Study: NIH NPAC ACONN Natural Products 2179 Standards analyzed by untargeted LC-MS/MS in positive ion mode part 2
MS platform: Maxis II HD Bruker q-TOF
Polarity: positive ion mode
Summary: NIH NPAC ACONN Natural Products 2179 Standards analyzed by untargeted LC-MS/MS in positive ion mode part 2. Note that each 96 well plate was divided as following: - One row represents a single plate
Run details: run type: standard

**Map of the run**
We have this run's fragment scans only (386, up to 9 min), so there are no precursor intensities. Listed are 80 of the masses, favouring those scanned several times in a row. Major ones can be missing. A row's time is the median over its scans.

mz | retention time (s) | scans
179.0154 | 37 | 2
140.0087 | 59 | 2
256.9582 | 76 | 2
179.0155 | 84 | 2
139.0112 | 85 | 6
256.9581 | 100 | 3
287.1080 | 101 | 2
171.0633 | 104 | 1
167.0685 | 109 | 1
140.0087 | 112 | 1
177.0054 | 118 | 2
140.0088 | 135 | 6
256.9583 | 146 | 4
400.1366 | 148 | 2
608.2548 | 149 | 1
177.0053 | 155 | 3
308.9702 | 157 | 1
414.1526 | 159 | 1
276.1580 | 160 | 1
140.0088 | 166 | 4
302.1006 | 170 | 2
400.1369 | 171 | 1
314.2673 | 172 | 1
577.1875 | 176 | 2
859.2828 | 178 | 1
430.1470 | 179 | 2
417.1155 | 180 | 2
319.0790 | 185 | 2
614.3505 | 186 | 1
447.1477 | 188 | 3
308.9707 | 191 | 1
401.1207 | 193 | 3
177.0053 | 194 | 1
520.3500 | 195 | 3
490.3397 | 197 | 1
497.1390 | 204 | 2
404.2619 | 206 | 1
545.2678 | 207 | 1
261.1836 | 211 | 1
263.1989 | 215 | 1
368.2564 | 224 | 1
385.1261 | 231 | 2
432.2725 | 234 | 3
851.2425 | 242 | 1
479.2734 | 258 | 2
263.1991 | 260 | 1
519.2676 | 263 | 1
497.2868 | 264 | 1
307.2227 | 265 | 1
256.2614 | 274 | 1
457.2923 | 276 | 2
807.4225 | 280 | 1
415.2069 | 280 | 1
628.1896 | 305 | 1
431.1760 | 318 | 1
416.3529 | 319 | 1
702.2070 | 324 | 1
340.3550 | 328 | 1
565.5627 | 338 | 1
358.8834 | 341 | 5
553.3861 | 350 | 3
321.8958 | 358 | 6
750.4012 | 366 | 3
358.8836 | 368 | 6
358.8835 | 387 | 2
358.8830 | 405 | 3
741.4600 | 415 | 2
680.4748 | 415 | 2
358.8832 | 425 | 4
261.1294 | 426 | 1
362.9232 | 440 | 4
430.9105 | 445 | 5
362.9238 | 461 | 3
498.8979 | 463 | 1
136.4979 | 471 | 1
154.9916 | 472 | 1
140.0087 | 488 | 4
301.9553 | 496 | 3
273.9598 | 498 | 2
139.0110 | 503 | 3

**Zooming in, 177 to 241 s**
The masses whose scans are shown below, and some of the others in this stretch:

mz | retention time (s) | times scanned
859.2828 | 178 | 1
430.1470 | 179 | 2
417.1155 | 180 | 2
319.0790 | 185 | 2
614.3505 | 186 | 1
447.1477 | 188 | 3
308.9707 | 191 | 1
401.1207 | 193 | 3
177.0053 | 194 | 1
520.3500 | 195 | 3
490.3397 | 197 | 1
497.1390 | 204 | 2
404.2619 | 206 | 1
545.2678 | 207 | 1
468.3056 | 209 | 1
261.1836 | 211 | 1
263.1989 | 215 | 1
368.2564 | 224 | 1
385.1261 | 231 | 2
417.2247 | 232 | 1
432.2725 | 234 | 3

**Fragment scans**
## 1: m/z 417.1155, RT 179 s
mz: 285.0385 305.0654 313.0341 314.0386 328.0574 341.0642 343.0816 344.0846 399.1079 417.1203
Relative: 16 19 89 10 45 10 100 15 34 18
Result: C21H21O9+; most likely C21H20O9 as [M+H]+. No structure assigned. Estimated probability 0.91. Class: Benzopyrans.
Ranked candidates for C21H20O9 [M+H]+:
  COc1c2c(c(O)c3c(=O)c4c(OC)c(O)ccc4oc13)C1CCC(O)C(C)(O2)O1 (in silico) (12%)
  COc1c2c(c(O)c3c(=O)c4c(OC)c(O)ccc4oc13)C1CCCC(CO)(O2)O1 (in silico) (3%)
  something else (85%)

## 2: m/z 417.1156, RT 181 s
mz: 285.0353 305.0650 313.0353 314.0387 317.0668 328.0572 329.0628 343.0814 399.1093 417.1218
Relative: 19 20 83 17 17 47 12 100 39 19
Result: C21H21O9+; most likely C21H20O9 as [M+H]+. No structure assigned. Estimated probability 0.91. Class: Benzopyrans.
Ranked candidates for C21H20O9 [M+H]+:
  COc1c2c(c(O)c3c(=O)c4c(OC)c(O)ccc4oc13)C1CCC(O)C(C)(O2)O1 (in silico) (12%)
  COc1c2c(c(O)c3c(=O)c4c(OC)c(O)ccc4oc13)C1CCCC(CO)(O2)O1 (in silico) (3%)
  something else (85%)

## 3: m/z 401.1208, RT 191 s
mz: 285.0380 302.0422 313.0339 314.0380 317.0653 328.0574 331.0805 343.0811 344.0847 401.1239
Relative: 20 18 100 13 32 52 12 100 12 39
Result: C21H21O8+; most likely C21H20O8 as [M+H]+. No structure assigned. Estimated probability 0.95.
Ranked candidates for C21H20O8 [M+H]+:
  COc1c2c(c(O)c3c(=O)c4c(OC)c(O)ccc4oc13)C1CCCC(C)(O2)O1 (27%)
  COc1ccc(O)c2c(=O)c3c(O)c4c(c(OC)c3oc12)OC1(C)CCCC4O1 (in silico) (4%)
  something else (69%)

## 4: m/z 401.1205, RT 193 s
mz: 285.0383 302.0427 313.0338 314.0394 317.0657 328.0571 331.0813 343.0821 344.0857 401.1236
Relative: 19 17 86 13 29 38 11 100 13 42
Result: C21H21O8+; most likely C21H20O8 as [M+H]+. No structure assigned. Estimated probability 0.94.
Ranked candidates for C21H20O8 [M+H]+:
  COc1c2c(c(O)c3c(=O)c4c(OC)c(O)ccc4oc13)C1CCCC(C)(O2)O1 (27%)
  COc1ccc(O)c2c(=O)c3c(O)c4c(c(OC)c3oc12)OC1(C)CCCC4O1 (in silico) (4%)
  something else (69%)

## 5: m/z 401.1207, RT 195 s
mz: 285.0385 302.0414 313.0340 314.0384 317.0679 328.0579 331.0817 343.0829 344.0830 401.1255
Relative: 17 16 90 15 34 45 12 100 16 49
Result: C21H21O8+; most likely C21H20O8 as [M+H]+. No structure assigned. Estimated probability 0.94.
Ranked candidates for C21H20O8 [M+H]+:
  COc1c2c(c(O)c3c(=O)c4c(OC)c(O)ccc4oc13)C1CCCC(C)(O2)O1 (27%)
  COc1ccc(O)c2c(=O)c3c(O)c4c(c(OC)c3oc12)OC1(C)CCCC4O1 (in silico) (4%)
  something else (69%)

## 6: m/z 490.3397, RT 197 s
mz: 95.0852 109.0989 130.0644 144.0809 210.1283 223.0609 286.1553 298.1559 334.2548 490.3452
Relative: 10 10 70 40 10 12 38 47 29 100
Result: C31H44N3O2+; most likely C31H43N3O2 as [M+H]+. No structure assigned. Estimated probability 0.94.
Ranked candidates for C31H43N3O2 [M+H]+:
  CC(C)C1NC(=O)C2CC34CC5C6(C)CCCC(C)(C)C6CCC5(C)N(c5ccccc53)C4N2C1=O (18%)
  C=C1CCC2C(C)(C)CCCC2(C)C1CC12CC3C(=O)NC(C(C)C)=C(O)N3C1Nc1ccccc12 (6%)
  something else (76%)

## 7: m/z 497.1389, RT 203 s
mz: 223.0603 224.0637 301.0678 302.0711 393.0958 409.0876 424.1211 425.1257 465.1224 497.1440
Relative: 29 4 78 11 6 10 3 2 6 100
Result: Best structure, with high confidence: COC(=O)c1cc(OC)cc(OC)c1C(=O)c1c(OC)cc2c(c1O)C1CCC(O)C(C)(O2)O1 (C24H26O10, [M+Na]+). Estimated probability 1.00.
Ranked candidates for C24H26O10 [M+Na]+:
  COC(=O)c1cc(OC)cc(OC)c1C(=O)c1c(OC)cc2c(c1O)C1CCC(O)C(C)(O2)O1 (100%)
  something else (0%)

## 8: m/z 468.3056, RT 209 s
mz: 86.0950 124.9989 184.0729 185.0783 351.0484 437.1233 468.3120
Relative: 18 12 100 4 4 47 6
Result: The ion is C22H47NO7P+. Estimated probability 1.00. Class: Glycerophospholipids.

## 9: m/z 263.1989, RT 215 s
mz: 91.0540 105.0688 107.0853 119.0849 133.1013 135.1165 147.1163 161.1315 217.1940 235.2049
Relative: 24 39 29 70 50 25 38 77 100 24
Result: The ion is C17H27O2+. Estimated probability 1.00.

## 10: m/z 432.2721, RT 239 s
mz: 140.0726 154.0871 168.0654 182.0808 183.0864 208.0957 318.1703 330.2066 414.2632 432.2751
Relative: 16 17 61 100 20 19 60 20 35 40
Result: C25H38NO5+; most likely C25H37NO5 as [M+H]+. No structure assigned. Estimated probability 0.94.

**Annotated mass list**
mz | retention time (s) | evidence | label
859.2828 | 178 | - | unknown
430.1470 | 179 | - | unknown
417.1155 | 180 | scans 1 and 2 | probably C21H20O9 [M+H]+
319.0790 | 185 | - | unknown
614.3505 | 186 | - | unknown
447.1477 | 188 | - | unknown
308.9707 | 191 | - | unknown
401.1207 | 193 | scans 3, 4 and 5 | probably C21H20O8 [M+H]+
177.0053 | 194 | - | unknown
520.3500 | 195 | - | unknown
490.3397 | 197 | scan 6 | probably C31H43N3O2 [M+H]+
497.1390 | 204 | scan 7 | COC(=O)c1cc(OC)cc(OC)c1C(=O)c1c(OC)cc2c(c1O)C1CCC(O)C(C)(O2)O1, C24H26O10 [M+Na]+
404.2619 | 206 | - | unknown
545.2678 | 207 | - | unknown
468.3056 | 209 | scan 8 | C22H47NO7P+
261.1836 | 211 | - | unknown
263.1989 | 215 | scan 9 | C17H27O2+
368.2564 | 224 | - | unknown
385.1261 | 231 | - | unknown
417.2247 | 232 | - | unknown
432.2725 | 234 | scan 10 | probably C25H37NO5 [M+H]+